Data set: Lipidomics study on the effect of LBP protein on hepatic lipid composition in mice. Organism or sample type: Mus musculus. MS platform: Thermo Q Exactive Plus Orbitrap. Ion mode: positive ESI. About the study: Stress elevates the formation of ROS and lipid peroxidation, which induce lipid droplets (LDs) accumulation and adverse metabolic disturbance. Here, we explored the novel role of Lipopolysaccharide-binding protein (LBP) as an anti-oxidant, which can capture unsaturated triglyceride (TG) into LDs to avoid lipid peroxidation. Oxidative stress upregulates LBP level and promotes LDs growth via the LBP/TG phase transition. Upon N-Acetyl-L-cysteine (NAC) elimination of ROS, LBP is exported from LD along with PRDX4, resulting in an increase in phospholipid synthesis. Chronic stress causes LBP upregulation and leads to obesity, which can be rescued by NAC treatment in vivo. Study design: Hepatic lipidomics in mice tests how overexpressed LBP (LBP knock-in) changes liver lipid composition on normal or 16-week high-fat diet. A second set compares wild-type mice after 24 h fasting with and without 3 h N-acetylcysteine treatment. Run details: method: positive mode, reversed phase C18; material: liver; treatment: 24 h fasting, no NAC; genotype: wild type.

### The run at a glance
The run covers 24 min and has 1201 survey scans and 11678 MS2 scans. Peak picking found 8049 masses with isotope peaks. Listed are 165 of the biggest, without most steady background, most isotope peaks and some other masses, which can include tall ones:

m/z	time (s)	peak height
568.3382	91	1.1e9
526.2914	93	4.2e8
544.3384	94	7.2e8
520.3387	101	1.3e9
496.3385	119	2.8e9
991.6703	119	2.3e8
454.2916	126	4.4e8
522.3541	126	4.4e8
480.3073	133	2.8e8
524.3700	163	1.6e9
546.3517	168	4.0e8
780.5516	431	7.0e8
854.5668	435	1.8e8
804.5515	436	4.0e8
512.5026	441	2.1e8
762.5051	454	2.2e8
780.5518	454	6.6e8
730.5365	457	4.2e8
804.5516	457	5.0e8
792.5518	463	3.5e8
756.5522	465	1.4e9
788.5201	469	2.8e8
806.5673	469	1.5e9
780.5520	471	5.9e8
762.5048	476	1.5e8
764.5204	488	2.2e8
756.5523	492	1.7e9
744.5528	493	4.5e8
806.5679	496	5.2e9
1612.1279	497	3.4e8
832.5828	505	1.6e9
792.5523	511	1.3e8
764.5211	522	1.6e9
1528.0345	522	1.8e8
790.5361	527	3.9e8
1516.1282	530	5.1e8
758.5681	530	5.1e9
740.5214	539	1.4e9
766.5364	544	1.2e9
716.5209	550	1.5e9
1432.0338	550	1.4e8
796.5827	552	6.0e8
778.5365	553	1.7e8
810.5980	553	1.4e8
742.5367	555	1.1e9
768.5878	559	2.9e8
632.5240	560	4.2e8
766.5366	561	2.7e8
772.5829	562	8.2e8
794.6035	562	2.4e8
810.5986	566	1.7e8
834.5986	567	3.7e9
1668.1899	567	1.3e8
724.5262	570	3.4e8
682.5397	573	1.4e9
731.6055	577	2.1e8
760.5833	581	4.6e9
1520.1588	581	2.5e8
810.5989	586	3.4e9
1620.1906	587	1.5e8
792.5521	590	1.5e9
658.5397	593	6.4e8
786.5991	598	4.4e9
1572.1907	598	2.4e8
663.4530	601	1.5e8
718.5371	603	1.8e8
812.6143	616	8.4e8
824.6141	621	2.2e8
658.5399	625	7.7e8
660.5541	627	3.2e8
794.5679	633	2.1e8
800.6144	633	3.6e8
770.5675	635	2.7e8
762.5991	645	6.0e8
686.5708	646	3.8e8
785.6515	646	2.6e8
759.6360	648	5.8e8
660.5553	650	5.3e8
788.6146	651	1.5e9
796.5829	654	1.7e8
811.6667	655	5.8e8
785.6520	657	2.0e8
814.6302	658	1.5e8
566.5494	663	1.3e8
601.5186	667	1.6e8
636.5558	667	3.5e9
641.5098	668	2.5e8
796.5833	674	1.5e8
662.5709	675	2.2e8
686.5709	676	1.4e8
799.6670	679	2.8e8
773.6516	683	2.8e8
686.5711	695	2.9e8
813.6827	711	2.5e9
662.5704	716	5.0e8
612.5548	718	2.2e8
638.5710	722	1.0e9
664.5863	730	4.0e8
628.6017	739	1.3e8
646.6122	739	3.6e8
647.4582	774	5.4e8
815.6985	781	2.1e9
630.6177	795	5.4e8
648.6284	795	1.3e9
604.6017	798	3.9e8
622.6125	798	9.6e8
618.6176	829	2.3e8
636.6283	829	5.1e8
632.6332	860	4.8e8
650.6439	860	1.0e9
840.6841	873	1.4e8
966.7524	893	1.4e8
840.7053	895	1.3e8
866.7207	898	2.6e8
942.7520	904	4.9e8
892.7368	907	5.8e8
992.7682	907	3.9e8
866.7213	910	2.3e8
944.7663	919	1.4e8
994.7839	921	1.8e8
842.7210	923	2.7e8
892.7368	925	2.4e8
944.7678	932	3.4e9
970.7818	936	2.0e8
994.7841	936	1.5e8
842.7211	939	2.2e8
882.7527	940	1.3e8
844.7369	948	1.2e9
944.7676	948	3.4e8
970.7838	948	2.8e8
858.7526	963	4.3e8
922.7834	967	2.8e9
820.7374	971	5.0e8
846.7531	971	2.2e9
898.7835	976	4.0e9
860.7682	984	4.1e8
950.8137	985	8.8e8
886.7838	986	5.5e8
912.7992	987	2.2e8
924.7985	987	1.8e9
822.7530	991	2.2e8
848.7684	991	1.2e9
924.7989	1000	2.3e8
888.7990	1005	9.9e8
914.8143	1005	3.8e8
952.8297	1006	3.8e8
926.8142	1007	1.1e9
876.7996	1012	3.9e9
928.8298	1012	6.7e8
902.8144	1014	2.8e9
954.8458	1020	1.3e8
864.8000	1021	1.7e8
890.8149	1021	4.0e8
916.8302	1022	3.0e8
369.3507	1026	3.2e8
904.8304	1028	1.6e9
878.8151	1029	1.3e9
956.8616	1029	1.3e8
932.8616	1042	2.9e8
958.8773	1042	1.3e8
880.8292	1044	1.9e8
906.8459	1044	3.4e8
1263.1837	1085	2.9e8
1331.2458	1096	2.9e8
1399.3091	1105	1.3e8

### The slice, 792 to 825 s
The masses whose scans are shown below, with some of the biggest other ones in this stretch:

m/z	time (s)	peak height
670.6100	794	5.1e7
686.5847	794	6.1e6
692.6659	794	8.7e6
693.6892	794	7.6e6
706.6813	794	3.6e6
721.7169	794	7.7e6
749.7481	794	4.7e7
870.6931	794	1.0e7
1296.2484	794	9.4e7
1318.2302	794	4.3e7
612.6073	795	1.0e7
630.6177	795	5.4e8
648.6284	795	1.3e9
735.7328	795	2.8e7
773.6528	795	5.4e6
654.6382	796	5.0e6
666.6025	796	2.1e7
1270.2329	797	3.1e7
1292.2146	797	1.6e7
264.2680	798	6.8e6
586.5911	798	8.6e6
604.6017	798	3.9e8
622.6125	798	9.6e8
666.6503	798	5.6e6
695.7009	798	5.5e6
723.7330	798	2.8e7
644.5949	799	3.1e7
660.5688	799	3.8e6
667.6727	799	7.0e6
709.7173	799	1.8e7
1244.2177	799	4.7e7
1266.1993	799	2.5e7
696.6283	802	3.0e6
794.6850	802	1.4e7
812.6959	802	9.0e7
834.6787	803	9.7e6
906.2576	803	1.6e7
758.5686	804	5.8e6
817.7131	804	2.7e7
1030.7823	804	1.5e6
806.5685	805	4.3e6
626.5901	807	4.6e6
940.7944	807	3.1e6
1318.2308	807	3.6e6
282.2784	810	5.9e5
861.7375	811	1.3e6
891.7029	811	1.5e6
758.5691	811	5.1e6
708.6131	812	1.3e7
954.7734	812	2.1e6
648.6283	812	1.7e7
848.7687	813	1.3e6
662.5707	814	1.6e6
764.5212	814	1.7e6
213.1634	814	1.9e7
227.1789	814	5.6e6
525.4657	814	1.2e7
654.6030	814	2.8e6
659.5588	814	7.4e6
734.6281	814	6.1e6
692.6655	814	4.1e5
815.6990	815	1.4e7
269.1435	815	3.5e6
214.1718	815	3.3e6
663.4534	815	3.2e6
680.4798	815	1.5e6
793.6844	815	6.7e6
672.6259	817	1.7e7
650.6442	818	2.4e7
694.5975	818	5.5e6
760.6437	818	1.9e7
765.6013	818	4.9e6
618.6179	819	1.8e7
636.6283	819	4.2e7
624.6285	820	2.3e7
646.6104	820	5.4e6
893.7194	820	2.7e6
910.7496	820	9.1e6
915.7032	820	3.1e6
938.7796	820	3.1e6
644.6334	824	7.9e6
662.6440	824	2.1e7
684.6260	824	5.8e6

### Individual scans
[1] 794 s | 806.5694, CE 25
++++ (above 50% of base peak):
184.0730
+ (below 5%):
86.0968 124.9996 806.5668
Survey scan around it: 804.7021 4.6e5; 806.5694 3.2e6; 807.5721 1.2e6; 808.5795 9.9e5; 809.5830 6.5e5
[M+H]+ of PC 38:6, C46H80NO8P.
Peak assignments:
  m/z 86.0968 C5H12N+
  m/z 184.0730 C5H15NO4P+
  m/z 806.5668 C46H81NO8P+ precursor

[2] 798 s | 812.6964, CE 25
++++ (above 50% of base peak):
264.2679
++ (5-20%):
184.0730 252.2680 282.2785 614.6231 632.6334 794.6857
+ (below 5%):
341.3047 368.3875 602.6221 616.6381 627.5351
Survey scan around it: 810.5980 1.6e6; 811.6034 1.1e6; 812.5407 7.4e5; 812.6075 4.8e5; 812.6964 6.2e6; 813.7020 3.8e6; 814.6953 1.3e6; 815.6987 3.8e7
HexCer 18:1;O2/24:0, C48H93NO8, [M+H]+; hexosylceramide by its class-specific fragments. Double-bond positions are not determined.
Peak assignments:
  m/z 252.2680 C17H34N+
  m/z 264.2679 C18H34N+
  m/z 282.2785 C18H36NO+
  m/z 614.6231 C42H80NO+
  m/z 632.6334 C42H82NO2+
  m/z 794.6857 C48H92NO7+ (H2O lost)

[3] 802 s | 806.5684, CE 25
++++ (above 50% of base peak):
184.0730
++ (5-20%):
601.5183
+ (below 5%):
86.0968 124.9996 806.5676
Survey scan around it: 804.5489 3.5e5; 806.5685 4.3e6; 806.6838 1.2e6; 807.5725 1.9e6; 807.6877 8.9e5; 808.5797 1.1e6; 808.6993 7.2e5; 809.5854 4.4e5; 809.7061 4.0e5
phosphatidylcholine; PC 38:6; C46H80NO8P; [M+H]+.
Peak assignments:
  m/z 86.0968 C5H12N+
  m/z 184.0730 C5H15NO4P+
  m/z 601.5183 C39H69O4+
  m/z 806.5676 C46H81NO8P+ precursor

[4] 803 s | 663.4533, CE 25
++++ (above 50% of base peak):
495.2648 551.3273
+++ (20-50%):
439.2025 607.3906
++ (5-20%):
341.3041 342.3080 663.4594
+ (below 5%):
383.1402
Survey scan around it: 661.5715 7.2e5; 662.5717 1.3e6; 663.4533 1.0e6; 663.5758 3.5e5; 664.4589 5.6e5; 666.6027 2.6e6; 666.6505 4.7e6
Tris(2,4-di-tert-butylphenyl)phosphate, C42H63O4P, [M+H]+, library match (level 2). SMILES CC(C)(C)c1cc(C(C)(C)C)ccc1OP(=O)(Oc1ccc(C(C)(C)C)cc1C(C)(C)C)Oc1ccc(C(C)(C)C)cc1C(C)(C)C.
Peak assignments:
  m/z 383.1402 C22H24O4P+
  m/z 439.2025 C26H32O4P+
  m/z 495.2648 C30H40O4P+
  m/z 551.3273 C34H48O4P+
  m/z 607.3906 C38H56O4P+ (C4H8 lost)
  m/z 663.4594 C42H64O4P+ precursor

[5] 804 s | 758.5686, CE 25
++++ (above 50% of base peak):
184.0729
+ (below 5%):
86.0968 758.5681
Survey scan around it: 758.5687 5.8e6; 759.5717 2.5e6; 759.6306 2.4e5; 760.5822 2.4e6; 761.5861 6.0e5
[M+H]+ of PC 34:2, C42H80NO8P.
Peak assignments:
  m/z 184.0729 C5H15NO4P+
  m/z 758.5681 C42H81NO8P+ precursor

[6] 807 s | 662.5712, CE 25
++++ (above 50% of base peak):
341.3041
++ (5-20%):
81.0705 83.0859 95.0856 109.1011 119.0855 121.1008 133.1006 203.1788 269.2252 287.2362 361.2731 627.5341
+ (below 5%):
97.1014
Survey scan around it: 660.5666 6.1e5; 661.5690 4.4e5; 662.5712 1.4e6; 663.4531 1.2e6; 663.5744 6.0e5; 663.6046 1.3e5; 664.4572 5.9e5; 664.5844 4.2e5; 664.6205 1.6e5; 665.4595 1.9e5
[M+NH4]+ of DG 18:0_20:4, C41H72O5 (rule-based lipid annotation).
Peak assignments:
  m/z 81.0705 C6H9+
  m/z 83.0859 C6H11+
  m/z 95.0856 C7H11+
  m/z 97.1014 C7H13+
  m/z 109.1011 C8H13+
  m/z 119.0855 C9H11+
  m/z 121.1008 C9H13+
  m/z 133.1006 C10H13+
  m/z 287.2362 C20H31O+
  m/z 341.3041 C21H41O3+
  m/z 361.2731 C23H37O3+
  m/z 627.5341 C41H71O4+ (H2O + NH3 lost)

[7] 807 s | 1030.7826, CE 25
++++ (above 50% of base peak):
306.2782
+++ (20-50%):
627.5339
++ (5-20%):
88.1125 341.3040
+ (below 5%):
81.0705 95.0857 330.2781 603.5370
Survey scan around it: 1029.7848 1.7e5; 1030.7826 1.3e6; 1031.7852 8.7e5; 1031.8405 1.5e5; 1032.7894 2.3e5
Ion formula probably C61H109NO9P+.

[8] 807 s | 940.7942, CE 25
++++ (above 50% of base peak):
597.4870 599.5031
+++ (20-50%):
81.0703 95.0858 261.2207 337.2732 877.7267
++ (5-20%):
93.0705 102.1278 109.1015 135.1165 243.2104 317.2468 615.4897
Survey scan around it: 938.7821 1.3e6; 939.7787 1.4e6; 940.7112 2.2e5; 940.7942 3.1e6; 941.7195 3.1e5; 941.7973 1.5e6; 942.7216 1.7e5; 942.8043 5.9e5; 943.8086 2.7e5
Ion formula probably C59H106NO7+.
Peak assignments:
  m/z 81.0703 C6H9+
  m/z 93.0705 C7H9+
  m/z 95.0858 C7H11+
  m/z 109.1015 C8H13+
  m/z 135.1165 C10H15+
  m/z 243.2104 C18H27+
  m/z 261.2207 C18H29O+
  m/z 317.2468 C21H33O2+
  m/z 337.2732 C21H37O3+
  m/z 597.4870 C39H65O4+
  m/z 599.5031 C39H67O4+
  m/z 615.4897 C38H65NO5+•
  m/z 877.7267 C57H97O6+

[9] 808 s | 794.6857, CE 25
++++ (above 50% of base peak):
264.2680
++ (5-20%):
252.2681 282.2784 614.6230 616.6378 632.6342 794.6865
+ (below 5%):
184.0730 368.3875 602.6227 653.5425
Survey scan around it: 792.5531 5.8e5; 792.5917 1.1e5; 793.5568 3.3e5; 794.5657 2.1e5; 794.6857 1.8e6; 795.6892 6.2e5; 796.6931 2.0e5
Elutes with scan 2, and the two masses fit one molecule, C48H93NO8, as [M+H]+ there and [M+H-H2O]+ here. That would make the ion C48H92NO7+.
Peak assignments:
  m/z 252.2681 C17H34N+
  m/z 264.2680 C18H34N+
  m/z 282.2784 C18H36NO+
  m/z 614.6230 C42H80NO+
  m/z 616.6378 C42H82NO+
  m/z 632.6342 C42H82NO2+
  m/z 794.6865 C48H92NO7+ precursor

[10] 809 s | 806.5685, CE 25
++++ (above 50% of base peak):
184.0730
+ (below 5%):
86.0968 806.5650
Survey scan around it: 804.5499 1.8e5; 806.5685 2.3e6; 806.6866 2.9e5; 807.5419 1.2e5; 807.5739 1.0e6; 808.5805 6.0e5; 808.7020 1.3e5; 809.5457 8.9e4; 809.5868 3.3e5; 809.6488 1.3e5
PC 38:6, C46H80NO8P, [M+H]+; phosphatidylcholine by its class-specific fragments.
Peak assignments:
  m/z 86.0968 C5H12N+
  m/z 184.0730 C5H15NO4P+
  m/z 806.5650 C46H81NO8P+ precursor

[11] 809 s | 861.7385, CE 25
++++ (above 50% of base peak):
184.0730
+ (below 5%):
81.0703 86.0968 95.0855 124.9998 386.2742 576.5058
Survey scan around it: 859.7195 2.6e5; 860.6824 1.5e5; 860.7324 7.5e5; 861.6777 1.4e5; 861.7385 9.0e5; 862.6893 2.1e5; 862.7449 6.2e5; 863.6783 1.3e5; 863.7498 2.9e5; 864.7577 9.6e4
A weak lead: SM 44:0;O3, C49H101N2O7P, [M+H]+.
Peak assignments:
  m/z 86.0968 C5H12N+
  m/z 184.0730 C5H15NO4P+

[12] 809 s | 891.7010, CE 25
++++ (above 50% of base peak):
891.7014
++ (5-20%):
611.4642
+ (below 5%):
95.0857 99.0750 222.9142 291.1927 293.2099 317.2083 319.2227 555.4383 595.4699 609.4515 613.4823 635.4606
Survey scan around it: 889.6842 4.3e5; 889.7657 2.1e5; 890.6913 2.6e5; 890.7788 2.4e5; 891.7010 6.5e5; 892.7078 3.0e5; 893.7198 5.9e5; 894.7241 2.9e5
Ion formula probably C55H96NaO7+.
Peak assignments:
  m/z 95.0857 C7H11+
  m/z 291.1927 C16H28NaO3+
  m/z 293.2099 C16H30NaO3+
  m/z 317.2083 C18H30NaO3+
  m/z 555.4383 C34H60NaO4+
  m/z 595.4699 C37H64NaO4+
  m/z 611.4642 C37H64NaO5+
  m/z 891.7014 C55H96NaO7+ precursor

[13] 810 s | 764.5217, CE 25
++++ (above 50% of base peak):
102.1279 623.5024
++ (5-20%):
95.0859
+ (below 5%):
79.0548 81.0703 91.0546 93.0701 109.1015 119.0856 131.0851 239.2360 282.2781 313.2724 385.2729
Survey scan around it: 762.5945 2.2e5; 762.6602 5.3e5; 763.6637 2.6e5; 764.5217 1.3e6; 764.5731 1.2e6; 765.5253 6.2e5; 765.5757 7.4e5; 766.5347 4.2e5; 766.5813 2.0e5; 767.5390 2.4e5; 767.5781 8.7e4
Lipid: PE 38:6 (C43H74NO8P, [M+H]+).
Peak assignments:
  m/z 81.0703 C6H9+
  m/z 91.0546 C7H7+
  m/z 95.0859 C7H11+
  m/z 102.1279 C6H16N+

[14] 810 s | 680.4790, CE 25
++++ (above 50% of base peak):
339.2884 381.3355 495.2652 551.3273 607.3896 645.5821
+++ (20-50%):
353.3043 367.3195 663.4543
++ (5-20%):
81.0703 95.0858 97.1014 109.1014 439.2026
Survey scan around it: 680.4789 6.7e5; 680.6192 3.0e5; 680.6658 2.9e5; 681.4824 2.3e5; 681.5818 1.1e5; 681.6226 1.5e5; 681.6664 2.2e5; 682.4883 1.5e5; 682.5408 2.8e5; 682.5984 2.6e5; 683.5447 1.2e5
Ion formula probably C42H67NO4P+.
Peak assignments:
  m/z 81.0703 C6H9+
  m/z 95.0858 C7H11+
  m/z 97.1014 C7H13+
  m/z 109.1014 C8H13+
  m/z 439.2026 C26H32O4P+
  m/z 495.2652 C30H40O4P+
  m/z 551.3273 C34H48O4P+
  m/z 607.3896 C38H56O4P+ (C4H11N lost)
  m/z 663.4543 C42H64O4P+ (NH3 lost)

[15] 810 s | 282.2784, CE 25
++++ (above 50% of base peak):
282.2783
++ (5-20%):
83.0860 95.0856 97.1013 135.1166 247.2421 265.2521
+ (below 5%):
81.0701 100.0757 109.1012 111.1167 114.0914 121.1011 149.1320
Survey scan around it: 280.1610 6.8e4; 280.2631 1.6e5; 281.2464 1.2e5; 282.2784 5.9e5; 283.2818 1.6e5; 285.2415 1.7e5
Composition C18H36NO+; not identified further. Likely class: Fatty Acyls.
Peak assignments:
  m/z 81.0701 C6H9+
  m/z 83.0860 C6H11+
  m/z 95.0856 C7H11+
  m/z 97.1013 C7H13+
  m/z 100.0757 C5H10NO+
  m/z 109.1012 C8H13+
  m/z 111.1167 C8H15+
  m/z 114.0914 C6H12NO+
  m/z 121.1011 C9H13+
  m/z 135.1166 C10H15+
  m/z 149.1320 C11H17+
  m/z 247.2421 C18H31+ (H2O + NH3 lost)
  m/z 265.2521 C18H33O+ (NH3 lost)
  m/z 282.2783 C18H36NO+ precursor

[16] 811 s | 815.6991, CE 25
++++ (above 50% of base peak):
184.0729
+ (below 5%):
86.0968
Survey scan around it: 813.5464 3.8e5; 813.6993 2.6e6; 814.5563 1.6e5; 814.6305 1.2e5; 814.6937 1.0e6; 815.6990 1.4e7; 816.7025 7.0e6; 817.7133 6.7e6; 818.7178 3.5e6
[M+H]+ of SM 42:1;O2, C47H95N2O6P.
Peak assignments:
  m/z 184.0729 C5H15NO4P+

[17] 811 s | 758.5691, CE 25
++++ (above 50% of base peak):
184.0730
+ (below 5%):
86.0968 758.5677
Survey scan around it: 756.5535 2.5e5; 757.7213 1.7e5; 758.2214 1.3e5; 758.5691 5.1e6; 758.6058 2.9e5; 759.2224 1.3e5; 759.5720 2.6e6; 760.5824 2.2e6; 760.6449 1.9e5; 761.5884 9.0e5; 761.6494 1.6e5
[M+H]+ of PC 34:2, C42H80NO8P.
Peak assignments:
  m/z 184.0730 C5H15NO4P+
  m/z 758.5677 C42H81NO8P+ precursor

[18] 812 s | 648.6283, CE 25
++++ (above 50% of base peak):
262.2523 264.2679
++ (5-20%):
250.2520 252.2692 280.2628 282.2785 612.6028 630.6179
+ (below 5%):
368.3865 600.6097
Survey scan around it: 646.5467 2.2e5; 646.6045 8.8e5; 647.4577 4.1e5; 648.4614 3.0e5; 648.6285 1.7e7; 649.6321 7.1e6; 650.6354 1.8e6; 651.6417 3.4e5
Lipid: Cer 42:2;O2 (C42H81NO3, [M+H]+).
Peak assignments:
  m/z 252.2692 C17H34N+
  m/z 262.2523 C18H32N+
  m/z 264.2679 C18H34N+
  m/z 280.2628 C18H34NO+
  m/z 282.2785 C18H36NO+
  m/z 630.6179 C42H80NO2+ (H2O lost)

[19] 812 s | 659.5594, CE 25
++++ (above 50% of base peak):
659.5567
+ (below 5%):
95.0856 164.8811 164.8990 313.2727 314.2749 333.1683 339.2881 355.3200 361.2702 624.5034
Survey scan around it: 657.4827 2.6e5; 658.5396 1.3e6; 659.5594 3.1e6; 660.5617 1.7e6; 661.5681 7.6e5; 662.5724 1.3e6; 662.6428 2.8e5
Composition C40H76NaO5+; not identified further. Another ion of the same compound would help confirm this.

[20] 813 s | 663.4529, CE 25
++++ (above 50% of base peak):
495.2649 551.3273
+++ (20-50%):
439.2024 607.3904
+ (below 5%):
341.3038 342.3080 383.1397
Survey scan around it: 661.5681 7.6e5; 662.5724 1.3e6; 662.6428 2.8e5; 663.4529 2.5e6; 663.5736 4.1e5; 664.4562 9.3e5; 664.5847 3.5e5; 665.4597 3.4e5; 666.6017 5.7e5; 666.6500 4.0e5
[M+H]+ of Tris(2,4-di-tert-butylphenyl)phosphate (C42H63O4P); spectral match. CC(C)(C)c1ccc(OP(=O)(Oc2ccc(C(C)(C)C)cc2C(C)(C)C)Oc2ccc(C(C)(C)C)cc2C(C)(C)C)c(C(C)(C)C)c1. Compound class: Organic acids and derivatives / Organic phosphoric acids and derivatives.
Peak assignments:
  m/z 383.1397 C22H24O4P+
  m/z 439.2024 C26H32O4P+
  m/z 495.2649 C30H40O4P+
  m/z 551.3273 C34H48O4P+
  m/z 607.3904 C38H56O4P+ (C4H8 lost)

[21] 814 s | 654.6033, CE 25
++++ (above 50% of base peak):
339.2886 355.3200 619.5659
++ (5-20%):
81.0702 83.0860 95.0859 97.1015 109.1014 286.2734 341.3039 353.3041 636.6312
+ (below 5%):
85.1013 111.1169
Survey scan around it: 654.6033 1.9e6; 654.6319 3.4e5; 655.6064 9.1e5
[M+NH4]+ of DG 18:1_19:0, C40H76O5 (rule-based lipid annotation).
Peak assignments:
  m/z 81.0702 C6H9+
  m/z 83.0860 C6H11+
  m/z 85.1013 C6H13+
  m/z 95.0859 C7H11+
  m/z 97.1015 C7H13+
  m/z 109.1014 C8H13+
  m/z 111.1169 C8H15+
  m/z 286.2734 C17H36NO2+
  m/z 339.2886 C21H39O3+
  m/z 353.3041 C22H41O3+
  m/z 355.3200 C22H43O3+
  m/z 619.5659 C40H75O4+ (H2O + NH3 lost)

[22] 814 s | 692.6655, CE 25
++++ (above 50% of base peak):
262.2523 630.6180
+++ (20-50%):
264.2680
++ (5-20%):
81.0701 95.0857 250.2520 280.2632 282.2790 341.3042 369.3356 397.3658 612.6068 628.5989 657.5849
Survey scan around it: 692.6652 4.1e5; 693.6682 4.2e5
Small ions: 95.0857 C7H11+, 81.0701 C6H9+.

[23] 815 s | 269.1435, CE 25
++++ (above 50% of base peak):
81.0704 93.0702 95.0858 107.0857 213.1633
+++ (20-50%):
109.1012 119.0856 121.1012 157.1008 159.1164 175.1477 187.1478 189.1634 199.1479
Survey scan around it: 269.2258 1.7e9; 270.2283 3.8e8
Small ions: 119.0856 C9H11+, 109.1012 C8H13+, 107.0857 C8H11+, 95.0858 C7H11+, 93.0702 C7H9+, 81.0704 C6H9+. The spectrum may be mixed.

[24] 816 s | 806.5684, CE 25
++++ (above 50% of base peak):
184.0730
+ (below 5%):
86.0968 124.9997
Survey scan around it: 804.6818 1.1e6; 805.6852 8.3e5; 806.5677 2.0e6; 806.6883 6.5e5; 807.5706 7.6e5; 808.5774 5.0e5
phosphatidylcholine; PC 38:6; C46H80NO8P; [M+H]+.
Peak assignments:
  m/z 86.0968 C5H12N+
  m/z 184.0730 C5H15NO4P+

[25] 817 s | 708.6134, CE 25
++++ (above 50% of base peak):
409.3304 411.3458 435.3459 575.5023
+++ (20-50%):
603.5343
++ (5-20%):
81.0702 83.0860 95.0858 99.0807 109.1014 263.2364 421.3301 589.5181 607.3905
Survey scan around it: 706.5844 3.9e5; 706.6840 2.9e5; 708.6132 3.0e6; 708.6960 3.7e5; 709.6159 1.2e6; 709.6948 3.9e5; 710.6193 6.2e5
[M+NH4]+ of TG 40:2, C43H78O6 (rule-based lipid annotation). Only the total of carbons and double bonds is known.
Peak assignments:
  m/z 81.0702 C6H9+
  m/z 83.0860 C6H11+
  m/z 95.0858 C7H11+
  m/z 99.0807 C6H11O+
  m/z 109.1014 C8H13+
  m/z 263.2364 C18H31O+
  m/z 409.3304 C25H45O4+
  m/z 411.3458 C25H47O4+
  m/z 421.3301 C26H45O4+
  m/z 435.3459 C27H47O4+
  m/z 575.5023 C37H67O4+
  m/z 589.5181 C38H69O4+
  m/z 603.5343 C39H71O4+

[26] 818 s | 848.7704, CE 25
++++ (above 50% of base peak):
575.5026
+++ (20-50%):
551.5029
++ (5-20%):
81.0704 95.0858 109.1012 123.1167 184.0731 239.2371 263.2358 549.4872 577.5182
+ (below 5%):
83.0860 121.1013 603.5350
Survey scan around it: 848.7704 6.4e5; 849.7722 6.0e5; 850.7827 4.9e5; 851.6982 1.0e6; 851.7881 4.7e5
triacylglycerol; TG 50:2; C53H98O6; [M+NH4]+.
Peak assignments:
  m/z 81.0704 C6H9+
  m/z 83.0860 C6H11+
  m/z 95.0858 C7H11+
  m/z 109.1012 C8H13+
  m/z 121.1013 C9H13+
  m/z 123.1167 C9H15+
  m/z 239.2371 C16H31O+
  m/z 549.4872 C35H65O4+
  m/z 551.5029 C35H67O4+
  m/z 575.5026 C37H67O4+
  m/z 577.5182 C37H69O4+
  m/z 603.5350 C39H71O4+

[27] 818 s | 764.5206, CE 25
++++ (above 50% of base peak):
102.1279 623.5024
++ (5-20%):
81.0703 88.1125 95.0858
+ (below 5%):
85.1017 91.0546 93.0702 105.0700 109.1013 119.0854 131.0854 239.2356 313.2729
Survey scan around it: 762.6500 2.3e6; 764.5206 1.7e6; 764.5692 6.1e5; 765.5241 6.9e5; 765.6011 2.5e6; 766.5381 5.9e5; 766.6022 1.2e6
Lipid: PE 38:6 (C43H74NO8P, [M+H]+).
Peak assignments:
  m/z 81.0703 C6H9+
  m/z 88.1125 C5H14N+
  m/z 91.0546 C7H7+
  m/z 95.0858 C7H11+
  m/z 102.1279 C6H16N+
  m/z 109.1013 C8H13+
  m/z 313.2729 C19H37O3+

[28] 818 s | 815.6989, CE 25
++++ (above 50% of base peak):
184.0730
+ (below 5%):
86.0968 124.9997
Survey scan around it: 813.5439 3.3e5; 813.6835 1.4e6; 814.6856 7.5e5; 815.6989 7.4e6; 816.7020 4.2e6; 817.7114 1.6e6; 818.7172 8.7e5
[M+H]+ of SM 42:1;O2, C47H95N2O6P.
Peak assignments:
  m/z 184.0730 C5H15NO4P+

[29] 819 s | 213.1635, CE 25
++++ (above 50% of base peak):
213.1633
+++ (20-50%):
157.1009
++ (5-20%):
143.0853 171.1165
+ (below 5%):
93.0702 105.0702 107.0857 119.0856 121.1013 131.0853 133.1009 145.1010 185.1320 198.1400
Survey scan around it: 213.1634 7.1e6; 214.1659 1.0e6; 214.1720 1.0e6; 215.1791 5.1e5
Composition C16H21+; not identified further.
Peak assignments:
  m/z 93.0702 C7H9+
  m/z 105.0702 C8H9+
  m/z 107.0857 C8H11+
  m/z 119.0856 C9H11+ (C7H10 lost)
  m/z 121.1013 C9H13+ (C7H8 lost)
  m/z 131.0853 C10H11+ (C6H10 lost)
  m/z 133.1009 C10H13+ (C6H8 lost)
  m/z 143.0853 C11H11+ (C5H10 lost)
  m/z 145.1010 C11H13+ (C5H8 lost)
  m/z 157.1009 C12H13+ (C4H8 lost)
  m/z 171.1165 C13H15+ (C3H6 lost)
  m/z 185.1320 C14H17+ (C2H4 lost)
  m/z 198.1400 C15H18+•
  m/z 213.1633 C16H21+ precursor

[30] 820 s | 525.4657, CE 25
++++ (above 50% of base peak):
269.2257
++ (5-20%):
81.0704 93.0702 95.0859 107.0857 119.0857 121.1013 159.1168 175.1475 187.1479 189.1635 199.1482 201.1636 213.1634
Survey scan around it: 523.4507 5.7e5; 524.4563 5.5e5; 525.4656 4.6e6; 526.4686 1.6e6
Composition C36H61O2+; not identified further.
Peak assignments:
  m/z 81.0704 C6H9+
  m/z 93.0702 C7H9+
  m/z 95.0859 C7H11+
  m/z 107.0857 C8H11+
  m/z 119.0857 C9H11+
  m/z 121.1013 C9H13+
  m/z 159.1168 C12H15+
  m/z 175.1475 C13H19+
  m/z 187.1479 C14H19+
  m/z 189.1635 C14H21+
  m/z 199.1482 C15H19+
  m/z 201.1636 C15H21+
  m/z 213.1634 C16H21+
  m/z 269.2257 C20H29+

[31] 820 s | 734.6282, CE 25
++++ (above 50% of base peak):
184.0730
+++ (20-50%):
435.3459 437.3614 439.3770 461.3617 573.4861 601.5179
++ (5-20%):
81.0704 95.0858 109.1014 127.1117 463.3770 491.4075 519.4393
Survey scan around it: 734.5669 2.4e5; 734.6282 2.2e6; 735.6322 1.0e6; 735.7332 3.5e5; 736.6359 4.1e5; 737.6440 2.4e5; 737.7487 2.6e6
[M+NH4]+ of TG 42:3, C45H80O6 (rule-based lipid annotation).
Peak assignments:
  m/z 81.0704 C6H9+
  m/z 95.0858 C7H11+
  m/z 109.1014 C8H13+
  m/z 127.1117 C8H15O+
  m/z 435.3459 C27H47O4+
  m/z 437.3614 C27H49O4+
  m/z 439.3770 C27H51O4+
  m/z 461.3617 C29H49O4+
  m/z 463.3770 C29H51O4+
  m/z 519.4393 C33H59O4+
  m/z 573.4861 C37H65O4+
  m/z 601.5179 C39H69O4+

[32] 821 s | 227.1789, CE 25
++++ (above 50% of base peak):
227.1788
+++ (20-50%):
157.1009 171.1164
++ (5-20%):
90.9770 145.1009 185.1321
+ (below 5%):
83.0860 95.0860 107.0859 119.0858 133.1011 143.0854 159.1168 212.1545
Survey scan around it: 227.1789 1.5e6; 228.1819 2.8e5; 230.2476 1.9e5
Composition C17H23+; not identified further.
Peak assignments:
  m/z 83.0860 C6H11+
  m/z 95.0860 C7H11+
  m/z 107.0859 C8H11+
  m/z 119.0858 C9H11+
  m/z 143.0854 C11H11+ (C6H12 lost)
  m/z 145.1009 C11H13+ (C6H10 lost)
  m/z 157.1009 C12H13+ (C5H10 lost)
  m/z 159.1168 C12H15+ (C5H8 lost)
  m/z 171.1164 C13H15+ (C4H8 lost)
  m/z 185.1321 C14H17+ (C3H6 lost)
  m/z 227.1788 C17H23+ precursor

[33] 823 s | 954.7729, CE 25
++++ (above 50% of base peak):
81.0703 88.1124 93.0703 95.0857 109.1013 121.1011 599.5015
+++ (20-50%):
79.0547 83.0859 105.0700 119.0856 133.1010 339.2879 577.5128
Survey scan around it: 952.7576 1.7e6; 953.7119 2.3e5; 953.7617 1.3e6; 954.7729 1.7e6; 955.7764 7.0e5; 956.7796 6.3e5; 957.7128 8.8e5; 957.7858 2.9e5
Ion formula probably C59H104NO8+.
Peak assignments:
  m/z 79.0547 C6H7+
  m/z 81.0703 C6H9+
  m/z 83.0859 C6H11+
  m/z 93.0703 C7H9+
  m/z 95.0857 C7H11+
  m/z 105.0700 C8H9+
  m/z 109.1013 C8H13+
  m/z 119.0856 C9H11+
  m/z 121.1011 C9H13+
  m/z 133.1010 C10H13+

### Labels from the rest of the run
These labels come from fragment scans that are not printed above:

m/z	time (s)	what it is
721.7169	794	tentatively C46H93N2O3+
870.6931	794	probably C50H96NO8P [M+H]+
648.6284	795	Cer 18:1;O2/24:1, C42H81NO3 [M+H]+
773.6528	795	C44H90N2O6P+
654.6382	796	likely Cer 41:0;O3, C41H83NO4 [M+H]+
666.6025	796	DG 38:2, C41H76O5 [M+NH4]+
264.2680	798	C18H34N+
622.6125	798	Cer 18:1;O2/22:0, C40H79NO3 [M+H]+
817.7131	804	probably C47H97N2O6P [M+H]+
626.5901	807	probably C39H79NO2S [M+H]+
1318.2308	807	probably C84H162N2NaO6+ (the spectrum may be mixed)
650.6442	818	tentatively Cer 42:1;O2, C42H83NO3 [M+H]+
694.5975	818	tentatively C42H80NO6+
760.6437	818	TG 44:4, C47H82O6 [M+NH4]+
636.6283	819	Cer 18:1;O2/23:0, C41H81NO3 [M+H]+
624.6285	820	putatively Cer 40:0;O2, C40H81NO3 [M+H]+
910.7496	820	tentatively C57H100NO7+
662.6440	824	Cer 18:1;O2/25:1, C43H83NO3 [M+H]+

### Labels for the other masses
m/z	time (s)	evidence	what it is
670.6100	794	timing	probably [M+Na]+ of the molecule that gives 648.6284 (Cer 18:1;O2/24:1)
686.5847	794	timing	probably [M+K]+ of the molecule that gives 648.6284 (Cer 18:1;O2/24:1)
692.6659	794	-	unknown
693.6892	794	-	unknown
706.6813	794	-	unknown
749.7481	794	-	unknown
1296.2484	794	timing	probably [2M+H]+ of the molecule that gives 648.6284 (Cer 18:1;O2/24:1)
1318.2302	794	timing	probably [2M+Na]+ of the molecule that gives 648.6284 (Cer 18:1;O2/24:1)
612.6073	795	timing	probably [M+H-2H2O]+ of the molecule that gives 648.6284 (Cer 18:1;O2/24:1)
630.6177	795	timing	probably [M+H-H2O]+ of the molecule that gives 648.6284 (Cer 18:1;O2/24:1)
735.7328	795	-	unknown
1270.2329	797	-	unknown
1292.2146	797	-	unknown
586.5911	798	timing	probably [M+H-2H2O]+ of the molecule that gives 622.6125 (Cer 18:1;O2/22:0)
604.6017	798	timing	probably [M+H-H2O]+ of the molecule that gives 622.6125 (Cer 18:1;O2/22:0)
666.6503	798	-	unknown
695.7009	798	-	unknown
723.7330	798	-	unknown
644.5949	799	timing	probably [M+Na]+ of the molecule that gives 622.6125 (Cer 18:1;O2/22:0)
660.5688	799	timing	probably [M+K]+ of the molecule that gives 622.6125 (Cer 18:1;O2/22:0)
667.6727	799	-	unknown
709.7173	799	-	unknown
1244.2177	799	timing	probably [2M+H]+ of the molecule that gives 622.6125 (Cer 18:1;O2/22:0)
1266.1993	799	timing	probably [2M+Na]+ of the molecule that gives 622.6125 (Cer 18:1;O2/22:0)
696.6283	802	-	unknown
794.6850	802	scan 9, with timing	probably [M+H-H2O]+ of the molecule that gives 812.6959 (HexCer 18:1;O2/24:0)
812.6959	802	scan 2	HexCer 18:1;O2/24:0, C48H93NO8 [M+H]+
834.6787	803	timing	probably [M+Na]+ of the molecule that gives 812.6959 (HexCer 18:1;O2/24:0)
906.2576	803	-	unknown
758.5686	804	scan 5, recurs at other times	PC 34:2, C42H80NO8P [M+H]+ (perhaps background, or a peak's tail)
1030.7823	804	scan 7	tentatively C61H109NO9P+
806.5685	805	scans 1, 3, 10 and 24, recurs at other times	PC 38:6, C46H80NO8P [M+H]+ (perhaps background, or a peak's tail)
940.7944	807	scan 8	tentatively C59H106NO7+
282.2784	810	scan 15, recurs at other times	C18H36NO+ (perhaps background, or a peak's tail)
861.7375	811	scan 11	tentatively SM 44:0;O3, C49H101N2O7P [M+H]+
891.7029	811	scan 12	tentatively C55H96NaO7+
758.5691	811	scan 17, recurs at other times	PC 34:2, C42H80NO8P [M+H]+ (perhaps background, or a peak's tail)
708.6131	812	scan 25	TG 40:2, C43H78O6 [M+NH4]+
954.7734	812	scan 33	tentatively C59H104NO8+
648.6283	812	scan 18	Cer 42:2;O2, C42H81NO3 [M+H]+
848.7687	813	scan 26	TG 50:2, C53H98O6 [M+NH4]+
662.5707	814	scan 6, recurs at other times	DG 18:0_20:4, C41H72O5 [M+NH4]+ (perhaps background, or a peak's tail)
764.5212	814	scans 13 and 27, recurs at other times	PE 38:6, C43H74NO8P [M+H]+ (perhaps background, or a peak's tail)
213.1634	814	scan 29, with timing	C16H21+, probably an in-source fragment of the molecule that gives 525.4657 (C36H61O2+)
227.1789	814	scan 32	C17H23+
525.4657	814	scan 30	C36H61O2+
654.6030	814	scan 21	DG 18:1_19:0, C40H76O5 [M+NH4]+
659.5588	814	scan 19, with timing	probably [M+Na]+ of the molecule that gives 654.6030 (DG 18:1_19:0)
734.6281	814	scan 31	TG 42:3, C45H80O6 [M+NH4]+
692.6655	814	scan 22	unknown
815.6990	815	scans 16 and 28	SM 42:1;O2, C47H95N2O6P [M+H]+
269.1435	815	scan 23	unknown
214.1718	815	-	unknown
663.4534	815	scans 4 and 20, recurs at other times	putatively Tris(2,4-di-tert-butylphenyl)phosphate, C42H63O4P [M+H]+, usually a lab contaminant (perhaps background, or a peak's tail)
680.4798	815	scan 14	tentatively C42H67NO4P+
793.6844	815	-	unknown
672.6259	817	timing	probably [M+Na]+ of the molecule that gives 650.6442 (tentatively Cer 42:1;O2)
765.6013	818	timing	probably [M+Na]+ of the molecule that gives 760.6437 (TG 44:4)
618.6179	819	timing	probably [M+H-H2O]+ of the molecule that gives 636.6283 (Cer 18:1;O2/23:0)
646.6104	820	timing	probably [M+Na]+ of the molecule that gives 624.6285 (putatively Cer 40:0;O2)
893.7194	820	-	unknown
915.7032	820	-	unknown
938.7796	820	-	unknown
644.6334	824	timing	probably [M+H-H2O]+ of the molecule that gives 662.6440 (Cer 18:1;O2/25:1)
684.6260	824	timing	probably [M+Na]+ of the molecule that gives 662.6440 (Cer 18:1;O2/25:1)

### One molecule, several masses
- At 795 s, 7 masses probably come from one molecule, Cer 18:1;O2/24:1 (C42H81NO3): 648.6284 [M+H]+, 670.6100 [M+Na]+, 686.5847 [M+K]+, 630.6177 [M+H-H2O]+, 612.6073 [M+H-2H2O]+, 1296.2484 [2M+H]+ and 1318.2302 [2M+Na]+.
- At 798 s, 7 masses probably come from one molecule, Cer 18:1;O2/22:0 (C40H79NO3): 622.6125 [M+H]+, 644.5949 [M+Na]+, 660.5688 [M+K]+, 604.6017 [M+H-H2O]+, 586.5911 [M+H-2H2O]+, 1244.2177 [2M+H]+ and 1266.1993 [2M+Na]+.
- At 802 s, 3 masses probably come from one molecule, HexCer 18:1;O2/24:0 (C48H93NO8): 812.6959 [M+H]+, 834.6787 [M+Na]+ and 794.6850 [M+H-H2O]+.
- At 814 s, 2 masses probably come from one molecule, DG 18:1_19:0 (C40H76O5): 654.6030 [M+NH4]+ and 659.5588 [M+Na]+.
- At 818 s, 2 masses probably come from one molecule, TG 44:4 (C47H82O6): 760.6437 [M+NH4]+ and 765.6013 [M+Na]+.
- At 818 s, 2 masses probably come from one molecule, tentatively Cer 42:1;O2 (C42H83NO3): 650.6442 [M+H]+ and 672.6259 [M+Na]+.
- At 819 s, 2 masses probably come from one molecule, Cer 18:1;O2/23:0 (C41H81NO3): 636.6283 [M+H]+ and 618.6179 [M+H-H2O]+.
- At 820 s, 2 masses probably come from one molecule, putatively Cer 40:0;O2 (C40H81NO3): 624.6285 [M+H]+ and 646.6104 [M+Na]+.
- At 824 s, 3 masses probably come from one molecule, Cer 18:1;O2/25:1 (C43H83NO3): 662.6440 [M+H]+, 684.6260 [M+Na]+ and 644.6334 [M+H-H2O]+.